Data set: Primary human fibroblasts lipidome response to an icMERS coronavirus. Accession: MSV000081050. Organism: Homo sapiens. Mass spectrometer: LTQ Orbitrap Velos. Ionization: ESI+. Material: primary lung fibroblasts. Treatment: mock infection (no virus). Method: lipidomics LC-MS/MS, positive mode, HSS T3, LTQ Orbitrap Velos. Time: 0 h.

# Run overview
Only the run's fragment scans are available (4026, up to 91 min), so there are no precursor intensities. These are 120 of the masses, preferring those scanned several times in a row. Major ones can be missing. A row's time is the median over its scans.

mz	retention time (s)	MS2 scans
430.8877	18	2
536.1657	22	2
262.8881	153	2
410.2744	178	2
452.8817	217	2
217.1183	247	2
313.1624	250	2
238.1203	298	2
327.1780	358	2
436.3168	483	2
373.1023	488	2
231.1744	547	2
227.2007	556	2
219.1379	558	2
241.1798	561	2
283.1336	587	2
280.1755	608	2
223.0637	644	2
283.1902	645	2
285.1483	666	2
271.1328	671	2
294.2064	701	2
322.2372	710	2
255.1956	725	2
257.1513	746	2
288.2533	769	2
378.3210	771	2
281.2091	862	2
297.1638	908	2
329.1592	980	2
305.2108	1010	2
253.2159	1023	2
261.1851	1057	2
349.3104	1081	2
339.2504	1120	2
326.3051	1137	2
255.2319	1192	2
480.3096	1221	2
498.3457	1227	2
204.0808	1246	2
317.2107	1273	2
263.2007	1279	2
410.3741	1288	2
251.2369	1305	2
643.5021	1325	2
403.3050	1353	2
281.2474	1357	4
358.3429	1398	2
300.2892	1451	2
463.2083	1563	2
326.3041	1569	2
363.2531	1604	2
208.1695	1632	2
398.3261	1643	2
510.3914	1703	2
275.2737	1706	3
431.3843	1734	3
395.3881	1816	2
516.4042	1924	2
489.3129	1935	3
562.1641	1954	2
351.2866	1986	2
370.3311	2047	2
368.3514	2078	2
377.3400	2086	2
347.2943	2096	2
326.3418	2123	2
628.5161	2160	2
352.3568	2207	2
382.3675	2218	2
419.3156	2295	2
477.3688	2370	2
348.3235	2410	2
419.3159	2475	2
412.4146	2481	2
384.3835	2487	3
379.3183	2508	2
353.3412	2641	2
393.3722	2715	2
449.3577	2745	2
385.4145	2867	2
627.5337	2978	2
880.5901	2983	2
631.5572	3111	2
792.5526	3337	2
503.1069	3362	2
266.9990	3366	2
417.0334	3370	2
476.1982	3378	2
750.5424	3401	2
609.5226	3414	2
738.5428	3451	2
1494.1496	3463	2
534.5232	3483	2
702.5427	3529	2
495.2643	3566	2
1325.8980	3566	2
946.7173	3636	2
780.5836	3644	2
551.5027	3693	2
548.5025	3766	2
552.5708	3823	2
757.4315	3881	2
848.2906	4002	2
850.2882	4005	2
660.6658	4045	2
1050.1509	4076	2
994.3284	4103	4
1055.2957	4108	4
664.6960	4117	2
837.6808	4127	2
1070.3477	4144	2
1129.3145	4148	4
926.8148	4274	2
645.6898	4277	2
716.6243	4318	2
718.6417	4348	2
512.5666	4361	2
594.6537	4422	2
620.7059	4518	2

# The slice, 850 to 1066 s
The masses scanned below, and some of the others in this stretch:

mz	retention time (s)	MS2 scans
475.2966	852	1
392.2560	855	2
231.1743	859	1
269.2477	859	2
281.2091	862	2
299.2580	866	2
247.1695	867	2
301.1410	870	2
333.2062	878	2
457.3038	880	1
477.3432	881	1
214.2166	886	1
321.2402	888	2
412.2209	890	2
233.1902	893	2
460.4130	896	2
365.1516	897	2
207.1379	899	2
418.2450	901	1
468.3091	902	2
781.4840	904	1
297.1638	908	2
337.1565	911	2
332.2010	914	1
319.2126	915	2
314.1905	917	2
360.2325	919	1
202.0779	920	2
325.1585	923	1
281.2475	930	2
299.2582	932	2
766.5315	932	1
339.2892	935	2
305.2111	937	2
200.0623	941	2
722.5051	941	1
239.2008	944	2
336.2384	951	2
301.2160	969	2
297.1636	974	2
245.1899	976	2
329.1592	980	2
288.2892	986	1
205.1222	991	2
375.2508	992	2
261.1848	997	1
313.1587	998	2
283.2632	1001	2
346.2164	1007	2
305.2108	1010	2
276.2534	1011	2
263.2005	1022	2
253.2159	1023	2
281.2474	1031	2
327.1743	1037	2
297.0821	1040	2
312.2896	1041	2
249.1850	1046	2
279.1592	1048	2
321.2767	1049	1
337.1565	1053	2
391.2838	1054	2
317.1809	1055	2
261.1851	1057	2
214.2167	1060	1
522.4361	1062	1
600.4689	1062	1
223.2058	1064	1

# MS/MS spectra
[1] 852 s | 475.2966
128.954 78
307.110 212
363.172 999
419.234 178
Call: Ion formula probably C28H44O4P+. The call may need more than this one scan. (p = 0.70).
Assigned peaks:
- 419.234 C24H36O4P+
- 363.172 C20H28O4P+
- 307.110 C16H20O4P+
Possible structures for C28H43O4P [M+H]+ (probability):
- bis(2,4-ditert-butylphenyl) hydrogen phosphate, CC(C)(C)c1ccc(OP(=O)(O)Oc2ccc(C(C)(C)C)cc2C(C)(C)C)c(C(C)(C)C)c1 0.22
- bis(3,5-ditert-butyl-4-hydroxyphenyl)phosphinic acid, CC(C)(C)c1cc(P(=O)(O)c2cc(C(C)(C)C)c(O)c(C(C)(C)C)c2)cc(C(C)(C)C)c1O 0.04
- CC(C)(C)c1cc(-c2cc(C(C)(C)C)cc(C(C)(C)C)c2OP(O)O)c(O)c(C(C)(C)C)c1 0.03
- bis(3,5-ditert-butylphenyl) hydrogen phosphate, CC(C)(C)c1cc(OP(=O)(O)Oc2cc(C(C)(C)C)cc(C(C)(C)C)c2)cc(C(C)(C)C)c1 0.03
- something else 0.68

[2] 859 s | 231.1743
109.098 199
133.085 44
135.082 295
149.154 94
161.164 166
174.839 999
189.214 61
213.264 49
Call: The ion is C16H23O+. A better scan would help confirm this. Much of the strong signal is not assigned to this ion.

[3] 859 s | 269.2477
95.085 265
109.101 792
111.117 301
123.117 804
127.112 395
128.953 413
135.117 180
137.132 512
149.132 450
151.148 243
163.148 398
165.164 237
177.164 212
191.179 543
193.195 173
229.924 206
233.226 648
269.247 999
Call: C17H33O2+; most likely C17H32O2 as [M+H]+. No structure assigned. (p = 0.83).
Assigned peaks:
- 269.247 precursor
- 233.226 C17H29+
- 193.195 C14H25+
- 191.179 C14H23+
- 165.164 C12H21+
- 151.148 C11H19+
- 137.132 C10H17+
- 135.117 C10H15+
- 127.112 C8H15O+
- 123.117 C9H15+
- 111.117 C8H15+
- 109.101 C8H13+
- 95.085 C7H11+

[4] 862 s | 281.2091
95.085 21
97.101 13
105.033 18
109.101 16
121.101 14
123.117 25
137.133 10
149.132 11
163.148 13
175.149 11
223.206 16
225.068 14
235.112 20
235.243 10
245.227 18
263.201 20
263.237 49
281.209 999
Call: Fragments with one fitting formula: 163.148 C12H19+, 149.132 C11H17+, 121.101 C9H13+, 109.101 C8H13+, 97.101 C7H13+, 95.085 C7H11+.

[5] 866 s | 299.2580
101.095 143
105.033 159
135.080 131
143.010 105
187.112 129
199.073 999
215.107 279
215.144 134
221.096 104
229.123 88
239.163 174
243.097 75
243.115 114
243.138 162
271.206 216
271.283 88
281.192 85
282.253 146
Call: Ion formula probably C18H35O3+. A better scan would help confirm this.

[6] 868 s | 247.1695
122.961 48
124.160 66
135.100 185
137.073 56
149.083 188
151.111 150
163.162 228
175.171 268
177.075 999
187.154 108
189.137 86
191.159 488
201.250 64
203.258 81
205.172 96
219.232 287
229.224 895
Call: The ion is C16H23O2+. A better scan would help confirm this. Much of the strong signal is not assigned to this ion.

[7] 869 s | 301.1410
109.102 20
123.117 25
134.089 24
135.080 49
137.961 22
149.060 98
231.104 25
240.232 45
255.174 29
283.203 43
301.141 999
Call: Ion formula probably C16H22NaO4+. (p = 0.55).
Assigned peaks:
- 301.141 precursor
- 149.060 C9H9O2+
- 135.080 C9H11O+
- 123.117 C9H15+
- 109.102 C8H13+
Possible structures for C16H22O4 [M+Na]+ (probability):
- 4,4-dimethyl-1-(3,4,5-trimethoxyphenyl)pent-1-en-3-one, COc1cc(C=CC(=O)C(C)(C)C)cc(OC)c1OC 0.13
- something else 0.87

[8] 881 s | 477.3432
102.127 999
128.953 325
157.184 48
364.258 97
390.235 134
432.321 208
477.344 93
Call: Mass differences fit CH3NO to 432.321. Fragments with one fitting formula: 102.127 C6H16N+.

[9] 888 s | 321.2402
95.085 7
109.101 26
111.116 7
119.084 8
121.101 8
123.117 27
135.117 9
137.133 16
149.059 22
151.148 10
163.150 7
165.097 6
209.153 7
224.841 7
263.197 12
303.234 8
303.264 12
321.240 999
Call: Fragments with one fitting formula: 151.148 C11H19+, 123.117 C9H15+, 121.101 C9H13+, 109.101 C8H13+, 95.085 C7H11+. Formula candidates: C18H34NaO3+ 0.09.

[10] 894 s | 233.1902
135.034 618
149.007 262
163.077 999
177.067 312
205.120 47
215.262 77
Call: The ion is C16H25O+. A better scan would help confirm this. Much of the strong signal is not assigned to this ion.

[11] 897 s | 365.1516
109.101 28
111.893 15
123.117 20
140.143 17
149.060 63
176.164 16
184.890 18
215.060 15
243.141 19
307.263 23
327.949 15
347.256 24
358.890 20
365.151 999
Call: Fragments with one fitting formula: 140.143 C9H18N+, 123.117 C9H15+, 109.101 C8H13+.

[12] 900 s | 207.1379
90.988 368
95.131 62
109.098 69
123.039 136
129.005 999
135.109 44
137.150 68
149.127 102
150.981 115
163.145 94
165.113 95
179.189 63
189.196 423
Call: Ion formula probably C13H19O2+. Much of the strong signal is not assigned to this ion.

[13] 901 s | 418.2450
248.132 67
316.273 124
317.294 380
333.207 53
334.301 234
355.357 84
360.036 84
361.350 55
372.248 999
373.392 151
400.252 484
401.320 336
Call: The ion is C21H32N5O4+. A better scan would help confirm this. Much of the strong signal is not assigned to this ion.

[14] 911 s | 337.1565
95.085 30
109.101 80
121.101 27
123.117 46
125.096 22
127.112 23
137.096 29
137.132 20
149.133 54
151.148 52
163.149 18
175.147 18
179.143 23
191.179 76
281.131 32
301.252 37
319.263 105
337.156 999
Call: Fragments with one fitting formula: 151.148 C11H19+, 149.133 C11H17+, 137.132 C10H17+, 137.096 C9H13O+, 127.112 C8H15O+, 125.096 C8H13O+, 123.117 C9H15+, 121.101 C9H13+, 109.101 C8H13+, 95.085 C7H11+.

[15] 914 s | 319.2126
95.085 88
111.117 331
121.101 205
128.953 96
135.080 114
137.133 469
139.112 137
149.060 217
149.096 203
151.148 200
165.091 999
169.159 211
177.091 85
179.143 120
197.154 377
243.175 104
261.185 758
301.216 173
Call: Fragments with one fitting formula: 169.159 C11H21O+, 151.148 C11H19+, 139.112 C9H15O+, 137.133 C10H17+, 121.101 C9H13+, 111.117 C8H15+, 95.085 C7H11+. Formula candidates: C17H27N4O2+ 0.42.

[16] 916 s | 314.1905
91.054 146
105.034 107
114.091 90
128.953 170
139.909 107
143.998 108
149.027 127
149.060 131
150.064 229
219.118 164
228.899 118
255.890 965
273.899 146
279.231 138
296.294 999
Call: Fragments with one fitting formula: 114.091 C6H12NO+, 91.054 C7H7+.

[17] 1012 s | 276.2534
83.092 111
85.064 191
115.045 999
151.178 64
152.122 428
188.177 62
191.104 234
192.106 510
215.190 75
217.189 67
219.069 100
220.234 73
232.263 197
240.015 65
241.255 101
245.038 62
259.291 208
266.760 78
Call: Mass differences fit CO2 to 232.263.

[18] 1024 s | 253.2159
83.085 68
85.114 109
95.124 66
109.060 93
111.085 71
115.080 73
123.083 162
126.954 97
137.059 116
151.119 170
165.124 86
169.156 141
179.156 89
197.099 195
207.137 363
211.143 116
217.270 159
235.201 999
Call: The ion is C16H29O2+. Much of the strong signal is not assigned to this ion.

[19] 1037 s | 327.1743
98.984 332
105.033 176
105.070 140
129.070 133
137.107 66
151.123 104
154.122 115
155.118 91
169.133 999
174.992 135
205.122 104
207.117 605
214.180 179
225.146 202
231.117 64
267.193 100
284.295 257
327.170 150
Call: Ion formula probably C24H23O+.

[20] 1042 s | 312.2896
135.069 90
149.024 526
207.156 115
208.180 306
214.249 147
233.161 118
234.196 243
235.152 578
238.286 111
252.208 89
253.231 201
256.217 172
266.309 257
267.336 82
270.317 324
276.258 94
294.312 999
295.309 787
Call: Ion formula probably C19H38NO2+. Much of the strong signal is not assigned to this ion.

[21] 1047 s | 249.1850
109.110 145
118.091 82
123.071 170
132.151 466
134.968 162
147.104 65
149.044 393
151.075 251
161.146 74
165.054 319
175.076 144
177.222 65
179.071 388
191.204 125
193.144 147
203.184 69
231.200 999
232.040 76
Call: The ion is C16H25O2+. A better scan would help confirm this. Much of the strong signal is not assigned to this ion.

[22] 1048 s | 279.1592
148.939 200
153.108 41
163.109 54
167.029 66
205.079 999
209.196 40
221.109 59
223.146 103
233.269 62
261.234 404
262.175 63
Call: The ion is C16H23O4+. A better scan would help confirm this. Much of the strong signal is not assigned to this ion.

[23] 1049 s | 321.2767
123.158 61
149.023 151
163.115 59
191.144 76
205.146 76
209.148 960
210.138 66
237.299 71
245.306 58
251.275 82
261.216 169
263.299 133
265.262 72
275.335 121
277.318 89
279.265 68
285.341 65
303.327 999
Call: Ion formula probably C19H38NaO2+. A better scan would help confirm this. Much of the strong signal is not assigned to this ion.

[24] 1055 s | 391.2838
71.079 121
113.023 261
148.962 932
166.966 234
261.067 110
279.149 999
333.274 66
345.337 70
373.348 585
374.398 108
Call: Ion formula probably C24H39O4+. Much of the strong signal is not assigned to this ion.

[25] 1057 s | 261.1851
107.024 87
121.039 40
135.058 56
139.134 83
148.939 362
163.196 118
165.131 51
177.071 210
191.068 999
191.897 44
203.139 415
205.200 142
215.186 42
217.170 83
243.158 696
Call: The ion is C17H25O2+. A better scan would help confirm this. Much of the strong signal is not assigned to this ion.

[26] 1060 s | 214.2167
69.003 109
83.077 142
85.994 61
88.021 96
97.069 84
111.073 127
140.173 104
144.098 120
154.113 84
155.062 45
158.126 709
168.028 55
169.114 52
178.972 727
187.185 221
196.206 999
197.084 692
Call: Ion formula probably C13H28NO+. Much of the strong signal is not assigned to this ion.

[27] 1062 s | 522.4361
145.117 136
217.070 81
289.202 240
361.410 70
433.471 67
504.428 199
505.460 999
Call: Ion formula probably C28H60NO7+. This ion alone may not settle the call. Much of the strong signal is not assigned to this ion.

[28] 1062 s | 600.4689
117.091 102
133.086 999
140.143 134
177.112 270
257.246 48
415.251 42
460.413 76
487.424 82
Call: Likely Polidocanol, CCCCCCCCCCCCOCCOCCOCCOCCOCCOCCOCCOCCOCCO or a close isomer (C30H62O10, [M+NH4]+). (p = 0.81). Class: Organooxygen compounds.
Assigned peaks:
- 257.246 C16H33O2+
- 177.112 C8H17O4+
- 133.086 C6H13O3+
- 117.091 C6H13O2+
Possible structures for C30H62O10 [M+NH4]+ (probability):
- Polidocanol, CCCCCCCCCCCCOCCOCCOCCOCCOCCOCCOCCOCCOCCO 0.39
- something else 0.61

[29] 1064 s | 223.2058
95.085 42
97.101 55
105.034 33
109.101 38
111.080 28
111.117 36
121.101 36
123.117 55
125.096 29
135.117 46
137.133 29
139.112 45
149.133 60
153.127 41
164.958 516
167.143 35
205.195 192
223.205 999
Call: C15H27O+; most likely C15H26O as [M+H]+. No structure assigned.

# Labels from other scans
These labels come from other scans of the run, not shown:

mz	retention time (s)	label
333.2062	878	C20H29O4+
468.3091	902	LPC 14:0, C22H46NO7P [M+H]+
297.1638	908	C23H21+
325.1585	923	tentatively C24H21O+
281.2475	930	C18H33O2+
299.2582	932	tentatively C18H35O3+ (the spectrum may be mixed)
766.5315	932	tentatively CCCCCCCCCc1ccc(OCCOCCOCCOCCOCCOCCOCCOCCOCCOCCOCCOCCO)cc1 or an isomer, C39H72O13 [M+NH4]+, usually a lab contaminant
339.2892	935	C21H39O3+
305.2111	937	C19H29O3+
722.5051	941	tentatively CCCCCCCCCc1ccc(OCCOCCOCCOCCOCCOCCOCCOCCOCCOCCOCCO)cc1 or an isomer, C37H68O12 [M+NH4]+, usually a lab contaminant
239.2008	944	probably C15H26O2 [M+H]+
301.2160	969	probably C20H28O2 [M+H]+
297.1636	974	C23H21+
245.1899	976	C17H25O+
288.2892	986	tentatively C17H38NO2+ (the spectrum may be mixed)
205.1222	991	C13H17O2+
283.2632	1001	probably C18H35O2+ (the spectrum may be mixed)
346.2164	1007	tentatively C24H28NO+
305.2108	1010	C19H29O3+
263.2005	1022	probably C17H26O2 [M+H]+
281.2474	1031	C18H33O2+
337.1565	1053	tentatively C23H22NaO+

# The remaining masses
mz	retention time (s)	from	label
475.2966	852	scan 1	tentatively C28H44O4P+
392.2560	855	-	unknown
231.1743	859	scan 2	probably C16H23O+ (the spectrum may be mixed)
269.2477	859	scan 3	probably C17H32O2 [M+H]+
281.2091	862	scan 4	unknown
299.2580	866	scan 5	tentatively C18H35O3+
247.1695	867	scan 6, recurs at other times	probably C16H23O2+ (the spectrum may be mixed) (perhaps background, or a peak's tail)
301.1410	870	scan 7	tentatively C16H22NaO4+
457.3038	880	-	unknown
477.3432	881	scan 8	unknown
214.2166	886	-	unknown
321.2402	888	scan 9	unknown
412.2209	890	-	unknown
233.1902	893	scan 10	probably C16H25O+ (the spectrum may be mixed)
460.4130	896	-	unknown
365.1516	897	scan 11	unknown
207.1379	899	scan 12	tentatively C13H19O2+ (the spectrum may be mixed)
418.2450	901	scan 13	probably C21H32N5O4+ (the spectrum may be mixed)
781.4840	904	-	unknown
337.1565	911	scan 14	unknown
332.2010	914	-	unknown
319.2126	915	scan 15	unknown
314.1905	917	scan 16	unknown
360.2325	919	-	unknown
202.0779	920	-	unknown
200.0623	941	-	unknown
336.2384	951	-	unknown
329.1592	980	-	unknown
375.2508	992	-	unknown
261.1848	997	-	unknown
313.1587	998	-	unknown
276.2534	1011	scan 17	unknown
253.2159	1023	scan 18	probably C16H29O2+ (the spectrum may be mixed)
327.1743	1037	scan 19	tentatively C24H23O+
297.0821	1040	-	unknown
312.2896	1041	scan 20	tentatively C19H38NO2+ (the spectrum may be mixed)
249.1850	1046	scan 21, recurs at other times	probably C16H25O2+ (the spectrum may be mixed) (perhaps background, or a peak's tail)
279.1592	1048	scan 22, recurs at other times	probably C16H23O4+ (the spectrum may be mixed) (perhaps background, or a peak's tail)
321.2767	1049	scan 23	tentatively C19H38NaO2+ (the spectrum may be mixed)
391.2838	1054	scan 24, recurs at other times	tentatively C24H39O4+ (the spectrum may be mixed) (perhaps background, or a peak's tail)
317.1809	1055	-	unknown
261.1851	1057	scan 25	probably C17H25O2+ (the spectrum may be mixed)
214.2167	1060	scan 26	tentatively C13H28NO+ (the spectrum may be mixed)
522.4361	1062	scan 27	tentatively C28H60NO7+ (the spectrum may be mixed)
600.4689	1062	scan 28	likely Polidocanol or an isomer, C30H62O10 [M+NH4]+, usually a lab contaminant
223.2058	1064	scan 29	probably C15H26O [M+H]+